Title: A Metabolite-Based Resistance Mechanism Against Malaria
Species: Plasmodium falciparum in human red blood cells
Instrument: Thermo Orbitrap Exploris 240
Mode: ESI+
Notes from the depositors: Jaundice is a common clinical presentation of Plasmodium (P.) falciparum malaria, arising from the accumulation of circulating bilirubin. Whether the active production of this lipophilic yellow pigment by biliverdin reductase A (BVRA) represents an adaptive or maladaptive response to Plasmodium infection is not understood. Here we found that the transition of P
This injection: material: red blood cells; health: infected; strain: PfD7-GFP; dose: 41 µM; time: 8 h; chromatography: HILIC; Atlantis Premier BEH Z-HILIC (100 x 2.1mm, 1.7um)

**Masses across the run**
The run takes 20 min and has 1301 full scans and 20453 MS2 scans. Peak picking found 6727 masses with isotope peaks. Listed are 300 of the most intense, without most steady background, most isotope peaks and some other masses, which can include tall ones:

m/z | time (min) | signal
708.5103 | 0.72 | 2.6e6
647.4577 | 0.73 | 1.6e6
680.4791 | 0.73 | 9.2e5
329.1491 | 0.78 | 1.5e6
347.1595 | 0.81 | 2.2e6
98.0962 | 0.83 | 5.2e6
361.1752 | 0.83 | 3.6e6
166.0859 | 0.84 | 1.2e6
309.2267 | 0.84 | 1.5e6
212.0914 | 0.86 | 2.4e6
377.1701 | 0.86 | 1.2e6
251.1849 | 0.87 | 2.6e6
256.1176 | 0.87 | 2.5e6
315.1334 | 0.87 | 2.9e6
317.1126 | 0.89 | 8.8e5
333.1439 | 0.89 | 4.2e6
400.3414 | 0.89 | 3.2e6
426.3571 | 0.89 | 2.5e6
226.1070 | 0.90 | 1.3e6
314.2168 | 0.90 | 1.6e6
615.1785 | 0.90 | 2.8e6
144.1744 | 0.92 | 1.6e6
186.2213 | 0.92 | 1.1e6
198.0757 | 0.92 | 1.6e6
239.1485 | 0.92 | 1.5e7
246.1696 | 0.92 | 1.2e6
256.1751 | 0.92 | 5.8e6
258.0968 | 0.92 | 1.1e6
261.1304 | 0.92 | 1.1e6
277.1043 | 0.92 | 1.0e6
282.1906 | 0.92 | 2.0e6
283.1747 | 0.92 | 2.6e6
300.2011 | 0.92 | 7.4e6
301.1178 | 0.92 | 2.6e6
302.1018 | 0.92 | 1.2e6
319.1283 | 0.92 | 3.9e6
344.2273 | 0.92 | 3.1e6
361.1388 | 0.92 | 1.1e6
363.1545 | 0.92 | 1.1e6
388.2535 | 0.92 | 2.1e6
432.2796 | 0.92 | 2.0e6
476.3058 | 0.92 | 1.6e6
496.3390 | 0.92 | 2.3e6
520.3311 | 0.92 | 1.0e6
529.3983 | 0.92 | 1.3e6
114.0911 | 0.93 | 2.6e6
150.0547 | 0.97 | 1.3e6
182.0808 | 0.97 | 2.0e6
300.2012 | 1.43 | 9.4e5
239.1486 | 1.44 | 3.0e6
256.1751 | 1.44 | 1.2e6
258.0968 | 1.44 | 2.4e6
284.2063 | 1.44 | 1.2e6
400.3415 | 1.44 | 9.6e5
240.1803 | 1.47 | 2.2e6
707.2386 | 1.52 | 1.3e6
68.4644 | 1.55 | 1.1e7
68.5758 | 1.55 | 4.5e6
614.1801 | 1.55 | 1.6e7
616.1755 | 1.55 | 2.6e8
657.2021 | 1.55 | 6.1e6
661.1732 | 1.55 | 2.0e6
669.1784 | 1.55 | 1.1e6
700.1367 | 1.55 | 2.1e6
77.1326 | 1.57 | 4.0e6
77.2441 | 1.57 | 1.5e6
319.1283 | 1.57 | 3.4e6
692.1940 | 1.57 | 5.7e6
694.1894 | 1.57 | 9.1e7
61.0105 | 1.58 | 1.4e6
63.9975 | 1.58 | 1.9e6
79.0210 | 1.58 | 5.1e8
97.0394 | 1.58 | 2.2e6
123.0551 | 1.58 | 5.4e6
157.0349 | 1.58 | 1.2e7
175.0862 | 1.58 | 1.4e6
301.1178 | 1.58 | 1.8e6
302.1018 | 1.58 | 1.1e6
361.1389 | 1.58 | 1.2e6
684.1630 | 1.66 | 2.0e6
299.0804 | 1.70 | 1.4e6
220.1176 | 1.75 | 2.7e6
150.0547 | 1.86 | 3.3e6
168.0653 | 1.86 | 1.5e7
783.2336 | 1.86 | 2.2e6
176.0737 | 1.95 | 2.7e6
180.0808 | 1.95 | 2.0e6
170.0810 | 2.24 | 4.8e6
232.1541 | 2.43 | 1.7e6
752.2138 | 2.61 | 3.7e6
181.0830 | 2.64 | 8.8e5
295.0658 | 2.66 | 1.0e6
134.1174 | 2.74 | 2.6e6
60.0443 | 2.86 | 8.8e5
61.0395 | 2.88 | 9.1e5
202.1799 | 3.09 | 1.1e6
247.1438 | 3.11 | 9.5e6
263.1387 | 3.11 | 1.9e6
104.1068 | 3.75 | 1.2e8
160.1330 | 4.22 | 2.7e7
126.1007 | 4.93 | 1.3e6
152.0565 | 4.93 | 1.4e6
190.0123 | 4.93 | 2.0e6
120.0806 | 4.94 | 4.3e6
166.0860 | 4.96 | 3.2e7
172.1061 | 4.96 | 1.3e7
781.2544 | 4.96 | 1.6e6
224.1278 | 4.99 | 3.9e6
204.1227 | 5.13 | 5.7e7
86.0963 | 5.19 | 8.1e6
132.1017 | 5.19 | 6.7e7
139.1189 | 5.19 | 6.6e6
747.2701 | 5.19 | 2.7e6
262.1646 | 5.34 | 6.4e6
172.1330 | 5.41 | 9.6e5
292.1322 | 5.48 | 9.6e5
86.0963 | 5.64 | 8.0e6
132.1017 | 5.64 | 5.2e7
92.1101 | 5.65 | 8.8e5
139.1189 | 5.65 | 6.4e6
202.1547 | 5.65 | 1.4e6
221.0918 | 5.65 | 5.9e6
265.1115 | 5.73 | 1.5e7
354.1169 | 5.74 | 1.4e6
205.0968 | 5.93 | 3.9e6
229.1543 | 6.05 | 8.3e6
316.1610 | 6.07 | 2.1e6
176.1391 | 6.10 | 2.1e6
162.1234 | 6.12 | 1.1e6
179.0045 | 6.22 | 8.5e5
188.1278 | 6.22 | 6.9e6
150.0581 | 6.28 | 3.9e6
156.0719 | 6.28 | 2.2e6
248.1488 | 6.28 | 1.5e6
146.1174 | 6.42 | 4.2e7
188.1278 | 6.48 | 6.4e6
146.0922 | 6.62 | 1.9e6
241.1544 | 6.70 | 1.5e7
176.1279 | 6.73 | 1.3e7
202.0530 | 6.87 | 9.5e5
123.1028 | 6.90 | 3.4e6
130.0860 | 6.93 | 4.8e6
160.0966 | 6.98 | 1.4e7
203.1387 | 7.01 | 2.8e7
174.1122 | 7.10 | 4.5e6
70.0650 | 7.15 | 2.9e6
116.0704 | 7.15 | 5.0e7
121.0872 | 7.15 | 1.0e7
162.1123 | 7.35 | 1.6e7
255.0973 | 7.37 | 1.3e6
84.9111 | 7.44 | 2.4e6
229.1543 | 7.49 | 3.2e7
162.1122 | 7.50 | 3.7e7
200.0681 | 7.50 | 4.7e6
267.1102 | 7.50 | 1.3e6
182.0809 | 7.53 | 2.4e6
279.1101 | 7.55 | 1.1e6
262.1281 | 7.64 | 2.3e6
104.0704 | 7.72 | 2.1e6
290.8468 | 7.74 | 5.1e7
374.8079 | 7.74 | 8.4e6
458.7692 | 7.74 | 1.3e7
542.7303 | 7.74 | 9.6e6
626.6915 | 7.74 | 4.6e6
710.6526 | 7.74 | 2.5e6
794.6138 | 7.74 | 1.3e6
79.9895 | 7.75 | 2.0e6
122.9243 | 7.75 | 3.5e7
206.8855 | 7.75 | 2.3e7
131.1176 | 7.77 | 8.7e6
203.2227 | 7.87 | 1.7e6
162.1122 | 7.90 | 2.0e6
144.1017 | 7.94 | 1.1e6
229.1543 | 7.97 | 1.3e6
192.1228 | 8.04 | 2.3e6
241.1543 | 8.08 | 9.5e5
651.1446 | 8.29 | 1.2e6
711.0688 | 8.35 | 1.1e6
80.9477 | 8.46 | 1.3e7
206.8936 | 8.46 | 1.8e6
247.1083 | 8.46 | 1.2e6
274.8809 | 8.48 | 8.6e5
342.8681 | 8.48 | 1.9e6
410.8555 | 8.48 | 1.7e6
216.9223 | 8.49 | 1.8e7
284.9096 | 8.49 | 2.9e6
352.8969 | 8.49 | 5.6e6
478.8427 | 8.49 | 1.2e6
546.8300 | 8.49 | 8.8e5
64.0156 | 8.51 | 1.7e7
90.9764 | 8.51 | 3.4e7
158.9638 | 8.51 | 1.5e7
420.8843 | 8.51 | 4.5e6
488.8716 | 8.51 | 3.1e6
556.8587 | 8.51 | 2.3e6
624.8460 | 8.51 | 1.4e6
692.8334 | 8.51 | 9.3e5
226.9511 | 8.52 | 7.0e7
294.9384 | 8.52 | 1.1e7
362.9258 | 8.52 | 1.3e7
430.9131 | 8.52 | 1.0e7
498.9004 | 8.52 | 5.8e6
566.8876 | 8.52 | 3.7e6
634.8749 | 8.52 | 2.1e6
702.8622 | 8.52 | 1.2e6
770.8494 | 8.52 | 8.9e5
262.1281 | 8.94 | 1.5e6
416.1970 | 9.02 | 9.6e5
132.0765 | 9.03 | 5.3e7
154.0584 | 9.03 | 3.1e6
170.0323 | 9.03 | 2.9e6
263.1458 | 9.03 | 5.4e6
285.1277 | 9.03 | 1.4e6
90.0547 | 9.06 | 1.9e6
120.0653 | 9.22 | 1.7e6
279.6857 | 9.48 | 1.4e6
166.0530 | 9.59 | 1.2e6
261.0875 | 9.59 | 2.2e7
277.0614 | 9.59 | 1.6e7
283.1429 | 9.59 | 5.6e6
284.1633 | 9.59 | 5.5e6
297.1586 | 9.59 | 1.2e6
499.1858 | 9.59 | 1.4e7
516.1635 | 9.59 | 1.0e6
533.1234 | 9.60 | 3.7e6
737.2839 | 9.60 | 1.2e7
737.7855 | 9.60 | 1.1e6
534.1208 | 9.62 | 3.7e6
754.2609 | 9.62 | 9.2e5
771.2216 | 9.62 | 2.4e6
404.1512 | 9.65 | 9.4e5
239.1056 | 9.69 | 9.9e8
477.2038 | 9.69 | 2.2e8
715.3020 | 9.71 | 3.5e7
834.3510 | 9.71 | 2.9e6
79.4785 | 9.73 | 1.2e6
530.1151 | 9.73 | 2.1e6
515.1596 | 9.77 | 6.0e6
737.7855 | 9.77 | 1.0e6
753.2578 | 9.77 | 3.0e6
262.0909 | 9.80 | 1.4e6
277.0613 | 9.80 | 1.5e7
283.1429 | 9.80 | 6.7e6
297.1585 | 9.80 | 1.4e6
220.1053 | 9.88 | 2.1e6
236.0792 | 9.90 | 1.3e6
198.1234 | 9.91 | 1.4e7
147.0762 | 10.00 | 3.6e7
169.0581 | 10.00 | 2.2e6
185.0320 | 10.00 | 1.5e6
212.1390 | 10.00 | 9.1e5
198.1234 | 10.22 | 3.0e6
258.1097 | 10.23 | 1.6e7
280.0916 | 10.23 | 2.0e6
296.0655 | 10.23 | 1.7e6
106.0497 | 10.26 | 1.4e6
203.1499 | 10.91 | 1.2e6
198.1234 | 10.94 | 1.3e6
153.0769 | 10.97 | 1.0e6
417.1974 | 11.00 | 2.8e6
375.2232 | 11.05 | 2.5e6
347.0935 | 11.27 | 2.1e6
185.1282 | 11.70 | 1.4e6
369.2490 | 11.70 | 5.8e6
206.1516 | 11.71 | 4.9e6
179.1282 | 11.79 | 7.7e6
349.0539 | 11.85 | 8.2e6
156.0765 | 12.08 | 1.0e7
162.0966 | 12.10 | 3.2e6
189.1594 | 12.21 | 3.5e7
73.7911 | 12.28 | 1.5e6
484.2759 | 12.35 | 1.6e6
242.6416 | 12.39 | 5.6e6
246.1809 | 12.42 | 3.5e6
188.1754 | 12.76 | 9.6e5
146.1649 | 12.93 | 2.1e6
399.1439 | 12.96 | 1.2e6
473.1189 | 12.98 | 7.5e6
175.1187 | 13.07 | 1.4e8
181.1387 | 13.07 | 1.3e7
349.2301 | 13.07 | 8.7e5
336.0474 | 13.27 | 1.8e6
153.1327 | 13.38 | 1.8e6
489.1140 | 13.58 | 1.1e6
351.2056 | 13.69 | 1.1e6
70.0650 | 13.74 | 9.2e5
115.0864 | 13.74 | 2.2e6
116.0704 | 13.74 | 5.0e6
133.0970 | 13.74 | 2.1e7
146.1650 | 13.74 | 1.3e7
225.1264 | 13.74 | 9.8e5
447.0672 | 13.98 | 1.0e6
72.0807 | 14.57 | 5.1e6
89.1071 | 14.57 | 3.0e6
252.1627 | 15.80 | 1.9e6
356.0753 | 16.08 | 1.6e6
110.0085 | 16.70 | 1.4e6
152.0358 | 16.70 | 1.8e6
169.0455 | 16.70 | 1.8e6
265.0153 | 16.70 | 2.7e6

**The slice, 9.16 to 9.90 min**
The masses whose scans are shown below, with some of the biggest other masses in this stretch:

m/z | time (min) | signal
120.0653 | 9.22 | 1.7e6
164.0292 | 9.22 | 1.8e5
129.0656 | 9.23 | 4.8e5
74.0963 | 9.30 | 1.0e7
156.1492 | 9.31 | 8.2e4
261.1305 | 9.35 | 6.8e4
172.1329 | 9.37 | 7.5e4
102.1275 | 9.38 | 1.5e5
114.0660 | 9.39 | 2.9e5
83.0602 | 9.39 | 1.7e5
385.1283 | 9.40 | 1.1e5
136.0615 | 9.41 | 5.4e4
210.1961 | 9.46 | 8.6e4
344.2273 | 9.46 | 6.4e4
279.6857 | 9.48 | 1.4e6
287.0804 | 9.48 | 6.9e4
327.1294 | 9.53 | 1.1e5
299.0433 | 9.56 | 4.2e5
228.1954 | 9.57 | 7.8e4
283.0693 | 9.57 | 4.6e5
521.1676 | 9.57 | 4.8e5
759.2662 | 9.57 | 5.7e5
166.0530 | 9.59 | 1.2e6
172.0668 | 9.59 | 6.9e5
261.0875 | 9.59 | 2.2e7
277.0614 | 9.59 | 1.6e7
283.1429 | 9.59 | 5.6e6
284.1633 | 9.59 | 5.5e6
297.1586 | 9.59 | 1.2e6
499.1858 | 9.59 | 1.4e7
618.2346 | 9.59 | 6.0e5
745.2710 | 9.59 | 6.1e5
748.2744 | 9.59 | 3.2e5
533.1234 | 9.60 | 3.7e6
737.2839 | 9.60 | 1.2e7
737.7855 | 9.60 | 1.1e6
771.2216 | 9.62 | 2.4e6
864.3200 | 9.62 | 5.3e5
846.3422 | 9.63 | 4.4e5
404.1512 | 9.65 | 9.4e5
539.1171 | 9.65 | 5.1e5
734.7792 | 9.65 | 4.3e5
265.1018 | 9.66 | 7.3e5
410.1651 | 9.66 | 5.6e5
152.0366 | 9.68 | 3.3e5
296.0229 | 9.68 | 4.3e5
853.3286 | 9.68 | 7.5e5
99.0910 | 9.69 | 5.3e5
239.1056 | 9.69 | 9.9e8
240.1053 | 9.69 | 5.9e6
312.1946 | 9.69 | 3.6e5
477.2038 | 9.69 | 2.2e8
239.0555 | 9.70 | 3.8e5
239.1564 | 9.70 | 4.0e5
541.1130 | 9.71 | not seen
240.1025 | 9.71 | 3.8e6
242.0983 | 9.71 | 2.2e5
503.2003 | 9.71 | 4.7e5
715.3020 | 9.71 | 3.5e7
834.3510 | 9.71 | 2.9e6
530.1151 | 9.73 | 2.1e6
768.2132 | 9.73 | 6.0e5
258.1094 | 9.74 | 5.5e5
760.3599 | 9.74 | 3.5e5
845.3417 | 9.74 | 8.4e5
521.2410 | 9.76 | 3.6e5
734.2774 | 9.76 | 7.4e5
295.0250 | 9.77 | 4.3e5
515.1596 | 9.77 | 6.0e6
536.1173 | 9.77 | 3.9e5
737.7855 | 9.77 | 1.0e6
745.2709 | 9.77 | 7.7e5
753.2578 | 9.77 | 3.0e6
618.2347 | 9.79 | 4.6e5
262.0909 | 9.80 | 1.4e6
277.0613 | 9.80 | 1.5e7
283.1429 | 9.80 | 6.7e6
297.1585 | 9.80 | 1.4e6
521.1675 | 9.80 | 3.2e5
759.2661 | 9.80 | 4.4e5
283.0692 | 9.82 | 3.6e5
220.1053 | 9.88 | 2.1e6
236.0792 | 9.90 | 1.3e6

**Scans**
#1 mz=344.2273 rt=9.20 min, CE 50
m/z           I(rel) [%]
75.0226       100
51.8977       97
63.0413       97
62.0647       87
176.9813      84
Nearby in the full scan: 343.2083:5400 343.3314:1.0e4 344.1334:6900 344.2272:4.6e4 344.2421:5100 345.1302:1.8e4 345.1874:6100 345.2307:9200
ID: Ion formula probably C14H34NO8+. A better scan would help confirm this. Much of the strong signal is not assigned to this ion.

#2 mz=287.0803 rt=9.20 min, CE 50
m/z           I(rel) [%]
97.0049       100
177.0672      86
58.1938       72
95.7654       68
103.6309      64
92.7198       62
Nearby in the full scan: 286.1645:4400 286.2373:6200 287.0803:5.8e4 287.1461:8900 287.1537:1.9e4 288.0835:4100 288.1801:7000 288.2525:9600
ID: Ion formula probably C9H21O6P2+. A better scan would help confirm this. Much of the strong signal is not assigned to this ion.

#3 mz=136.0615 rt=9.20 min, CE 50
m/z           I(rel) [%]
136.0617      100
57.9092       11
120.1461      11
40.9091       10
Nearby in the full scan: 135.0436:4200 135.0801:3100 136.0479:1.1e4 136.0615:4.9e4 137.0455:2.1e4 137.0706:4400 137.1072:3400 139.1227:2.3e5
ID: Ion formula probably C5H6N5+.

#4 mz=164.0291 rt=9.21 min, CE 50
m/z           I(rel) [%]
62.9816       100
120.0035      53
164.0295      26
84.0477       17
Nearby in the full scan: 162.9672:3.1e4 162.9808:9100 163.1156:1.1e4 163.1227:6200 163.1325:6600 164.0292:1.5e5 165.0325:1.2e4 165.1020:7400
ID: Likely inorganic or metal-containing ion. A better scan would help confirm this.

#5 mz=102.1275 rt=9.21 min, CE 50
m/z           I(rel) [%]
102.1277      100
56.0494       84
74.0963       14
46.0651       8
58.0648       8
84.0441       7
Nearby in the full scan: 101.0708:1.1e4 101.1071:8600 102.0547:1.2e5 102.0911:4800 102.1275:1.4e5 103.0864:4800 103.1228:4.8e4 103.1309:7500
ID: Ion C6H16N+, likely [M+H]+ of C6H15N; structure open.

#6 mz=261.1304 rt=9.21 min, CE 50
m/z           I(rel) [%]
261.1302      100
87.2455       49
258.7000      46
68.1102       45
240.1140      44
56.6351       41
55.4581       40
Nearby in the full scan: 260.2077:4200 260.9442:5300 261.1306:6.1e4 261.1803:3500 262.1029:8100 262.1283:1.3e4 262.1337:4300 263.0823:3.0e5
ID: Composition C10H22NaO6+; not identified further. Another ion of the same compound would help confirm this. Much of the strong signal is not assigned to this ion.

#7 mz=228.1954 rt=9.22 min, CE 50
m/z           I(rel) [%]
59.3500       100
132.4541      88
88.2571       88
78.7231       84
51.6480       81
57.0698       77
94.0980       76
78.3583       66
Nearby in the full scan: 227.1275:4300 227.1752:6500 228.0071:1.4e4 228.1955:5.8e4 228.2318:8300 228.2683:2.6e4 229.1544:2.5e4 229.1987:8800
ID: Composition C13H26NO2+; not identified further. A better scan would help confirm this. Much of the strong signal is not assigned to this ion.

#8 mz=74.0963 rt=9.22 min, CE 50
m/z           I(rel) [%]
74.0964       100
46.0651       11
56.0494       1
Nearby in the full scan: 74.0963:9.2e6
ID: Composition C4H12N+; not identified further. Likely class: Organonitrogen compounds.
Peak assignments:
- 46.0651 C2H8N+
- 74.0964 C4H12N+ (precursor)

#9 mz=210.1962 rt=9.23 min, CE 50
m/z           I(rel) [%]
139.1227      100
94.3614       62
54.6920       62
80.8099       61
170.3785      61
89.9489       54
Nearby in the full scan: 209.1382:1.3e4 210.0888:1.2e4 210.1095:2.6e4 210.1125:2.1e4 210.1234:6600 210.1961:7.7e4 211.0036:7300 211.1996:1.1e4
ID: Composition C12H24N3+; not identified further. A better scan would help confirm this. Much of the strong signal is not assigned to this ion.

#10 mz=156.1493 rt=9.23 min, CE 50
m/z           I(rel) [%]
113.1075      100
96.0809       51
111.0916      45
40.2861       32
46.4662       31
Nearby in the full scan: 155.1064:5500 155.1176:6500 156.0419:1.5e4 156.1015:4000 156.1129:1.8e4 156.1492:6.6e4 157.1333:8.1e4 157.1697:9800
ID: Ion C8H18N3+, likely [M+H]+ of C8H17N3; structure open.
Peak assignments:
- 96.0809 C6H10N+
- 111.0916 C6H11N2+
- 113.1075 C6H13N2+

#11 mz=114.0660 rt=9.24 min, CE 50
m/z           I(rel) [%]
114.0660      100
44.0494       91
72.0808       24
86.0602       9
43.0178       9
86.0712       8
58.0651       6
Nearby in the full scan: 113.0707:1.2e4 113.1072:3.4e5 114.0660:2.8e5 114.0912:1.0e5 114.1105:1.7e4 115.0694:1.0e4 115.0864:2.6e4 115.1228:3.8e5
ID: Likely Creatinine, CN1CC(=O)NC1=N (C4H7N3O, [M+H]+). Likely class: Carboxylic acids and derivatives.
Structure candidates for C4H7N3O [M+H]+, most likely first:
- Creatinine, CN1CC(=O)NC1=N 0.87
- none of these 0.13
Peak assignments:
- 43.0178 C2H3O+
- 44.0494 C2H6N+
- 58.0651 C3H8N+
- 86.0712 C3H8N3+
- 114.0660 C4H8N3O+ (precursor)

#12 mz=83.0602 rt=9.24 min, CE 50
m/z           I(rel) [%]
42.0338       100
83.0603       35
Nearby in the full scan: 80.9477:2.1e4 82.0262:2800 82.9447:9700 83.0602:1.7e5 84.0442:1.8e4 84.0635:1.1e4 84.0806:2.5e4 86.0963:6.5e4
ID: Composition C4H7N2+; not identified further. A better scan would help confirm this.
Peak assignments:
- 42.0338 C2H4N+
- 83.0603 C4H7N2+ (precursor)

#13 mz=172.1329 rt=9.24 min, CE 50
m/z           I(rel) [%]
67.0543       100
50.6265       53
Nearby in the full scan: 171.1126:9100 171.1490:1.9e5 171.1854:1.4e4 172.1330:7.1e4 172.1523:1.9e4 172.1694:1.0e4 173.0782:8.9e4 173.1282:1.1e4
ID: Composition C9H18NO2+; not identified further. A better scan would help confirm this.
Peak assignments:
- 67.0543 C5H7+

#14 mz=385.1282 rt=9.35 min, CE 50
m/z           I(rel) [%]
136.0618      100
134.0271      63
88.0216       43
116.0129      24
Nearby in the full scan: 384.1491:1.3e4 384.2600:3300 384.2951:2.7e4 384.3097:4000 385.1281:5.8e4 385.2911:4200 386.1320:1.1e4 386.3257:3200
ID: Best structure, with high confidence: S-adenosylhomocysteine, Nc1ncnc2c1ncn2C1OC(CSCCC(N)C(=O)O)C(O)C1O (C14H20N6O5S, [M+H]+). Likely class: 5'-deoxyribonucleosides.
Structure candidates for C14H20N6O5S [M+H]+, most likely first:
- S-adenosylhomocysteine, Nc1ncnc2c1ncn2C1OC(CSCCC(N)C(=O)O)C(O)C1O 0.90
- none of these 0.10
Peak assignments:
- 88.0216 C3H6NS+
- 134.0271 C4H8NO2S+ (piece *SCCC(N)C(=O)O)
- 136.0618 C5H6N5+ protonated adenine

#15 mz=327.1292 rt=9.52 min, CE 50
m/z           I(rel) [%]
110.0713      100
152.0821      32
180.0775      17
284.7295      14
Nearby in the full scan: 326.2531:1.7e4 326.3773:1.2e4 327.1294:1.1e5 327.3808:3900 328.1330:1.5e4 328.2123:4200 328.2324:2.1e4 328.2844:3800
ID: Ion C13H19N4O6+, likely [M+H]+ of C13H18N4O6; structure open. Likely class: Carboxylic acids and derivatives.
Structure candidates for C13H18N4O6 [M+H]+, most likely first:
- CC(=O)NC(Cc1cnc[nH]1)C(=O)NC(CCC(=O)O)C(=O)O (in silico) 0.14
- none of these 0.86
Peak assignments:
- 110.0713 C5H8N3+
- 152.0821 C7H10N3O+
- 180.0775 C8H10N3O2+

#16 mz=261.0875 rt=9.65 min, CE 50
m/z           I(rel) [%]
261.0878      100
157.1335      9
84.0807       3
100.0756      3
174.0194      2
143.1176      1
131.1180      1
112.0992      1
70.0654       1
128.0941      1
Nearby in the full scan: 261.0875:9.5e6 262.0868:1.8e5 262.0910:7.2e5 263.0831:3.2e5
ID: Best structure, with high confidence: 4-(2-Hydroxyethyl)-1-piperazineethanesulfonic acid, O=S(=O)(O)CCN1CCN(CCO)CC1 (C8H18N2O4S, [M+Na]+). Likely class: Diazinanes.
Structure candidates for C8H18N2O4S [M+Na]+, most likely first:
- 4-(2-Hydroxyethyl)-1-piperazineethanesulfonic acid, O=S(=O)(O)CCN1CCN(CCO)CC1 0.98
- none of these 0.02
Peak assignments:
- 70.0654 C4H8N+
- 84.0807 C5H10N+
- 100.0756 C5H10NO+
- 131.1180 C6H15N2O+ (piece *N1CCN(CCO)CC1)
- 143.1176 C7H15N2O+ (piece *CN1CCN(CCO)CC1)
- 157.1335 C8H17N2O+ (piece *CCN1CCN(CCO)CC1)
- 174.0194 C4H9NNaO3S+
- 261.0878 C8H18N2NaO4S+ (precursor)

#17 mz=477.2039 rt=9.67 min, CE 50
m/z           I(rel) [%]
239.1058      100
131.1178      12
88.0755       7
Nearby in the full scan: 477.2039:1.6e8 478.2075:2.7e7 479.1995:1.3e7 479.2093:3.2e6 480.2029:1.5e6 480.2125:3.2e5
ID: Composition C16H37N4O8S2+; not identified further. Likely class: Diazinanes.
Peak assignments:
- 88.0755 C4H10NO+
- 131.1178 C6H15N2O+

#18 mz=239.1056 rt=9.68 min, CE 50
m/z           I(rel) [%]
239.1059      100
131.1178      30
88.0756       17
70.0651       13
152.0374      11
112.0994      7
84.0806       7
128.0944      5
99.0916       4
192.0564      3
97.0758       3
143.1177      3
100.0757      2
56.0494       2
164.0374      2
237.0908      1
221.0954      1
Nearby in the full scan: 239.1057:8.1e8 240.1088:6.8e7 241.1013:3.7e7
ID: C8H18N2O4S, seen as [M+H]+. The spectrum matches 4-(2-Hydroxyethyl)-1-piperazineethanesulfonic acid, O=S(=O)([O-])CCN1CC[NH+](CCO)CC1 (MSI level 2). Belongs to Organoheterocyclic compounds / Diazinanes.
Peak assignments:
- 70.0651 C4H8N+
- 84.0806 C5H10N+
- 88.0756 C4H10NO+
- 97.0758 C5H9N2+
- 99.0916 C5H11N2+
- 100.0757 C5H10NO+
- 131.1178 C6H15N2O+
- 143.1177 C7H15N2O+
- 152.0374 C4H10NO3S+
- 164.0374 C5H10NO3S+
- 221.0954 C8H17N2O3S+
- 239.1059 C8H19N2O4S+ (precursor)

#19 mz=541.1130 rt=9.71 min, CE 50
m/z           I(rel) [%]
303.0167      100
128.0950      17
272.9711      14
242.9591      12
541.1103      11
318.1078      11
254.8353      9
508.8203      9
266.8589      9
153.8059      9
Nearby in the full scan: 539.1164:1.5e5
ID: Formula candidates: C14H31NaO18P+, score 0.09.

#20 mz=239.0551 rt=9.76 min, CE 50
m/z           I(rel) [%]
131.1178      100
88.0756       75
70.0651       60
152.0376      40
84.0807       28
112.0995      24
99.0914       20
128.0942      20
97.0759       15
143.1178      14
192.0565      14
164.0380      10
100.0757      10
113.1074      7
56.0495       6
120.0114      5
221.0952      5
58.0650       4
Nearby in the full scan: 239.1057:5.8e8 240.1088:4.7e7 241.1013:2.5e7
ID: Not annotated. The spectrum may be mixed.

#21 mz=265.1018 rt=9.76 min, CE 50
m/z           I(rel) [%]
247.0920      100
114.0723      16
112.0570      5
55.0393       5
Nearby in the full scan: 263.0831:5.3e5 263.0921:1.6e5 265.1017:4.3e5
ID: Precursor loses H2O to 247.0920. Formula candidates: C11H22O3PS+, score 0.09.

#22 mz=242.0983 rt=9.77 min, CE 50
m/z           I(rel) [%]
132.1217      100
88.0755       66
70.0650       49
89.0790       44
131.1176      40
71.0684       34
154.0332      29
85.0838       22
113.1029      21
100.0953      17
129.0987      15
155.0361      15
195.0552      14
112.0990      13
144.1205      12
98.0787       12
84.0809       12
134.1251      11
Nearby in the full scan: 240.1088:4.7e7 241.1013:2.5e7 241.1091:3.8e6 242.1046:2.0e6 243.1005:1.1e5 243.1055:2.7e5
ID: Unknown. The spectrum may be mixed.

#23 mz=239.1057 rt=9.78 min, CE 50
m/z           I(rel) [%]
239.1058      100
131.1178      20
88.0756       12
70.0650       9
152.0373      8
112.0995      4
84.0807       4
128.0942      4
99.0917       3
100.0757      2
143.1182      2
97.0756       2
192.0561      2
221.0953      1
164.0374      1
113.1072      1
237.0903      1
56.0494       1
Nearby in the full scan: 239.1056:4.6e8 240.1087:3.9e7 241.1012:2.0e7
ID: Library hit: 4-(2-Hydroxyethyl)-1-piperazineethanesulfonic acid; C8H18N2O4S; [M+H]+; O=S(=O)([O-])CCN1CC[NH+](CCO)CC1. Stereochemistry is not determined. (Organoheterocyclic compounds > Diazinanes).
Peak assignments:
- 70.0650 C4H8N+
- 84.0807 C5H10N+
- 88.0756 C4H10NO+
- 97.0756 C5H9N2+
- 99.0917 C5H11N2+
- 100.0757 C5H10NO+
- 131.1178 C6H15N2O+
- 143.1182 C7H15N2O+
- 152.0373 C4H10NO3S+
- 164.0374 C5H10NO3S+
- 221.0953 C8H17N2O3S+
- 239.1058 C8H19N2O4S+ (precursor)

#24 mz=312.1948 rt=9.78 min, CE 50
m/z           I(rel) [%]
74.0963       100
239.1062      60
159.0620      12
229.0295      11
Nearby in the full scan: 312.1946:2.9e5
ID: Ion C20H26NO2+, likely [M+H]+ of C20H25NO2; structure open. A better scan would help confirm this.
Structure candidates for C20H25NO2 [M+H]+, most likely first:
- Adiphenine, CCN(CC)CCOC(=O)C(c1ccccc1)c1ccccc1 0.39
- none of these 0.61
Peak assignments:
- 74.0963 C4H12N+
- 239.1062 C16H15O2+

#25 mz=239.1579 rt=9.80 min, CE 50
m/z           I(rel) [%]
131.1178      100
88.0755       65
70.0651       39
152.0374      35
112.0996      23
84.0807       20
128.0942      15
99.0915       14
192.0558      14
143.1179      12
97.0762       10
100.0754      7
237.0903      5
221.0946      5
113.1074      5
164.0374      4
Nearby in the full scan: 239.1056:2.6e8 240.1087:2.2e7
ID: Unassigned. The spectrum may be mixed.

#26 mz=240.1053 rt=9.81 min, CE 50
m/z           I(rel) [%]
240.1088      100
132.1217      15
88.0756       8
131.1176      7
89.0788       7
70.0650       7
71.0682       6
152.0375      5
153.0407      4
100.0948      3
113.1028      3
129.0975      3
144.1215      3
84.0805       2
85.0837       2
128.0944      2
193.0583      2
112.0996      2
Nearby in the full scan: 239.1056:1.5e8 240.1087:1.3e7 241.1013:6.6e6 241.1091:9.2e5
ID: Unassigned. The spectrum may be mixed.

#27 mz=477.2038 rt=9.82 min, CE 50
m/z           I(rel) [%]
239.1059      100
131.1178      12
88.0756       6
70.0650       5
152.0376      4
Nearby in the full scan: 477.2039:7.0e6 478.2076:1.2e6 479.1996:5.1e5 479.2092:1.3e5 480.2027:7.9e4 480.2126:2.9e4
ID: Appears at about the same time as scan 18, and the two masses fit one molecule, C8H18N2O4S, as [M+H]+ there and [2M+H]+ here. The ion is then C16H37N4O8S2+.
Peak assignments:
- 70.0650 C4H8N+
- 88.0756 C4H10NO+
- 131.1178 C6H15N2O+
- 152.0376 C4H10NO3S+

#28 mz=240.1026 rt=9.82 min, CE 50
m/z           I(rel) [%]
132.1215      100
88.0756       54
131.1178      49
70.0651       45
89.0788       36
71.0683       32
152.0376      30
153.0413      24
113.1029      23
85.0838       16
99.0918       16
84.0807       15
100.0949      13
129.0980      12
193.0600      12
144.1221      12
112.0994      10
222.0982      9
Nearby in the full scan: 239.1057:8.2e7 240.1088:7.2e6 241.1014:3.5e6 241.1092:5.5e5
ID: No confident match or formula. The spectrum may be mixed.

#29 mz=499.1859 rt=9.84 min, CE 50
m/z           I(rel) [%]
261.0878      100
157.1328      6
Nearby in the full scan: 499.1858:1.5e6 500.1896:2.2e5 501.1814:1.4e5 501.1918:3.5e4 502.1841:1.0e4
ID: Appears at about the same time as scan 16, and together they fit one molecule, C8H18N2O4S, as [M+Na]+ there and [2M+Na]+ here. That would make the ion C16H36N4NaO8S2+.
Peak assignments:
- 157.1328 C8H17N2O+

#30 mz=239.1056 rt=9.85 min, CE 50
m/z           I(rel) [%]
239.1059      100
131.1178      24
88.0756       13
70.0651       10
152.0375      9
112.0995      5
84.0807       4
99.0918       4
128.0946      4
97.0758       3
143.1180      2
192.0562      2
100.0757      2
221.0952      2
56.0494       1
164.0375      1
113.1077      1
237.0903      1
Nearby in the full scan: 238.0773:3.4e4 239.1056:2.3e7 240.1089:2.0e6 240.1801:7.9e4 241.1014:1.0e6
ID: Putatively 4-(2-Hydroxyethyl)-1-piperazineethanesulfonic acid (C8H18N2O4S, [M+H]+): O=S(=O)([O-])CCN1CC[NH+](CCO)CC1.
Peak assignments:
- 70.0651 C4H8N+
- 84.0807 C5H10N+
- 88.0756 C4H10NO+
- 97.0758 C5H9N2+
- 99.0918 C5H11N2+
- 100.0757 C5H10NO+
- 131.1178 C6H15N2O+
- 143.1180 C7H15N2O+
- 152.0375 C4H10NO3S+
- 164.0375 C5H10NO3S+
- 221.0952 C8H17N2O3S+
- 239.1059 C8H19N2O4S+ (precursor)

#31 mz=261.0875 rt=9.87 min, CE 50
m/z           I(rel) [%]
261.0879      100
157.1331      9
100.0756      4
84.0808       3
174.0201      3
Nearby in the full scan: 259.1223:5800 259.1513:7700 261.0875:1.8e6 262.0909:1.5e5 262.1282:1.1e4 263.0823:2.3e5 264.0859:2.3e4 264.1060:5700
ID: Best structure, with high confidence: 4-(2-Hydroxyethyl)-1-piperazineethanesulfonic acid, O=S(=O)(O)CCN1CCN(CCO)CC1 (C8H18N2O4S, [M+Na]+). Likely class: Diazinanes.
Structure candidates for C8H18N2O4S [M+Na]+, most likely first:
- 4-(2-Hydroxyethyl)-1-piperazineethanesulfonic acid, O=S(=O)(O)CCN1CCN(CCO)CC1 0.93
- none of these 0.07
Peak assignments:
- 84.0808 C5H10N+
- 100.0756 C5H10NO+
- 157.1331 C8H17N2O+ (piece *CCN1CCN(CCO)CC1)
- 174.0201 C4H9NNaO3S+
- 261.0879 C8H18N2NaO4S+ (precursor)

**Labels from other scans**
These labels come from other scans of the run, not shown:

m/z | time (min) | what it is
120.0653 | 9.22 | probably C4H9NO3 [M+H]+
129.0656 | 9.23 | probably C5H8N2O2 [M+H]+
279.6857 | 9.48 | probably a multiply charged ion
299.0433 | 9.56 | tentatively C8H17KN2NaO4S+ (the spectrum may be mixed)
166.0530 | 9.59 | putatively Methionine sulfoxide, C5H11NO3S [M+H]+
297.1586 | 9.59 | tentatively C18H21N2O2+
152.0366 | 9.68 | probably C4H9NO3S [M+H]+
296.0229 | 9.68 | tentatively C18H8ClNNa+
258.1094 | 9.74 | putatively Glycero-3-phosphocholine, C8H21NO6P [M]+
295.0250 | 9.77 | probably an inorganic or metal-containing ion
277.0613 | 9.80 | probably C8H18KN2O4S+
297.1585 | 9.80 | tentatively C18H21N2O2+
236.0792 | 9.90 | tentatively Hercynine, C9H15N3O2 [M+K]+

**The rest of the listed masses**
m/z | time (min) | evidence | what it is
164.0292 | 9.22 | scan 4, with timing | probably [M+2Na-H]+ of the molecule that gives 120.0653 (C4H9NO3)
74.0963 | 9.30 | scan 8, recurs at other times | C4H12N+ (perhaps background, or a peak's tail)
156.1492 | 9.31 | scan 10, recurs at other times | probably C8H17N3 [M+H]+ (perhaps background, or a peak's tail)
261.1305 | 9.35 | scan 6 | probably C10H22NaO6+ (the spectrum may be mixed)
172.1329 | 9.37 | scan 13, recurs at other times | probably C9H18NO2+ (perhaps background, or a peak's tail)
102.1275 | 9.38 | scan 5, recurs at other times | probably C6H15N [M+H]+ (perhaps background, or a peak's tail)
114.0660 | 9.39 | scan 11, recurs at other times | likely Creatinine, C4H7N3O [M+H]+ (perhaps background, or a peak's tail)
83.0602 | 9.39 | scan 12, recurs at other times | probably C4H7N2+ (perhaps background, or a peak's tail)
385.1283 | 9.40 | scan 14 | S-adenosylhomocysteine, C14H20N6O5S [M+H]+
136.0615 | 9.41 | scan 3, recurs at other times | tentatively C5H6N5+ (perhaps background, or a peak's tail)
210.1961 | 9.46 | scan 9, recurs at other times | probably C12H24N3+ (the spectrum may be mixed) (perhaps background, or a peak's tail)
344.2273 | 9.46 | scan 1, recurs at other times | tentatively C14H34NO8+ (the spectrum may be mixed) (perhaps background, or a peak's tail)
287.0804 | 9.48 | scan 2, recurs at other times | tentatively C9H21O6P2+ (the spectrum may be mixed) (perhaps background, or a peak's tail)
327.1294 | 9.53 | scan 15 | probably C13H18N4O6 [M+H]+
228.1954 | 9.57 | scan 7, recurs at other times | probably C13H26NO2+ (the spectrum may be mixed) (perhaps background, or a peak's tail)
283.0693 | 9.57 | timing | probably [M+2Na-H]+ of the molecule that gives 261.0875 (C8H18N2O4S), usually a lab contaminant
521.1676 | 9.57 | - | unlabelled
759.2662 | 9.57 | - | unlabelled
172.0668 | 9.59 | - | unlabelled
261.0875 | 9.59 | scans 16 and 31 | 4-(2-Hydroxyethyl)-1-piperazineethanesulfonic acid, C8H18N2O4S [M+Na]+, usually a lab contaminant
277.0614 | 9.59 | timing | probably [M+K]+ of the molecule that gives 261.0875 (C8H18N2O4S), usually a lab contaminant
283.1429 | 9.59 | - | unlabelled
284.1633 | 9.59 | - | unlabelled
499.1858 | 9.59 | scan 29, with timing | probably [2M+Na]+ of the molecule that gives 261.0875 (C8H18N2O4S), usually a lab contaminant
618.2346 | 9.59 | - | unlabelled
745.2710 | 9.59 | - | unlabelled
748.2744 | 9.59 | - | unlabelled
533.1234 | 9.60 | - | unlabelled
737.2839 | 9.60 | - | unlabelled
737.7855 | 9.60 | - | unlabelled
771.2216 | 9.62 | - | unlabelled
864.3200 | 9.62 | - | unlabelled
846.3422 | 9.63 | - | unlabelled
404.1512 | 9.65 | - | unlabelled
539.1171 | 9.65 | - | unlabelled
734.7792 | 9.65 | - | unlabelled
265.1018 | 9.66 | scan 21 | unlabelled
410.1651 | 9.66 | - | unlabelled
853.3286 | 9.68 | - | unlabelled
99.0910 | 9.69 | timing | probably an in-source fragment of the molecule that gives 239.1056 (C8H18N2O4S), usually a lab contaminant
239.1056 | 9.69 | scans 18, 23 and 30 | putatively 4-(2-Hydroxyethyl)-1-piperazineethanesulfonic acid, C8H18N2O4S [M+H]+, usually a lab contaminant
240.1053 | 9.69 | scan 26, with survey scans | probably an isotope peak of 239.1056
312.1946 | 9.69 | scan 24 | probably C20H25NO2 [M+H]+
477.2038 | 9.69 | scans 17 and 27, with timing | probably [2M+H]+ of the molecule that gives 239.1056 (C8H18N2O4S), usually a lab contaminant
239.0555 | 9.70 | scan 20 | unlabelled
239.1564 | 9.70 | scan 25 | unlabelled
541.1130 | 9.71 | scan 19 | unlabelled
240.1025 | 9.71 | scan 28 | unlabelled
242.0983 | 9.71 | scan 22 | unlabelled
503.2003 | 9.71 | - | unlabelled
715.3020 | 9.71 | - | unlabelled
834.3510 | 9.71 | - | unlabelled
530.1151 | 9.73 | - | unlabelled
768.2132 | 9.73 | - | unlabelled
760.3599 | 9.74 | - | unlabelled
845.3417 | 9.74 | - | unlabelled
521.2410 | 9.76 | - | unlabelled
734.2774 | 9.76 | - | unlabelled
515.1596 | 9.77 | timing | probably [2M+K]+ of the molecule that gives 277.0613 (C8H18N2O4S)
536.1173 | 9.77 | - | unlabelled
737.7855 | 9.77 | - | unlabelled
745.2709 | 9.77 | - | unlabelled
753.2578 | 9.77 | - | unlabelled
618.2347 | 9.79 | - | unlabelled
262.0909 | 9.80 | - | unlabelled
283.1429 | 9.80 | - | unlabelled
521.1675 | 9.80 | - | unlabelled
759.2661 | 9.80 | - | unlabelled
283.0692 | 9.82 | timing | probably [M+2Na-H]+ of the molecule that gives 277.0613 (C8H18N2O4S)
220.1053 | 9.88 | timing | probably [M+Na]+ of the molecule that gives 236.0792 (tentatively Hercynine)

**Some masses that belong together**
- At 9.22 min, 2 masses probably come from one molecule, C4H9NO3: 120.0653 [M+H]+ and 164.0292 [M+2Na-H]+.
- At 9.59 min, 4 masses probably come from one molecule, 4-(2-Hydroxyethyl)-1-piperazineethanesulfonic acid (C8H18N2O4S), usually a lab contaminant: 261.0875 [M+Na]+, 277.0614 [M+K]+, 283.0693 [M+2Na-H]+ and 499.1858 [2M+Na]+.
- At 9.69 min, 3 masses probably come from one molecule, putatively 4-(2-Hydroxyethyl)-1-piperazineethanesulfonic acid (C8H18N2O4S), usually a lab contaminant: 239.1056 [M+H]+, 477.2038 [2M+H]+ and 99.0910 fragment.
- At 9.80 min, 3 masses probably come from one molecule, C8H18N2O4S: 277.0613 [M+K]+, 283.0692 [M+2Na-H]+ and 515.1596 [2M+K]+.
- At 9.90 min, 2 masses probably come from one molecule, tentatively Hercynine (C9H15N3O2): 236.0792 [M+K]+ and 220.1053 [M+Na]+.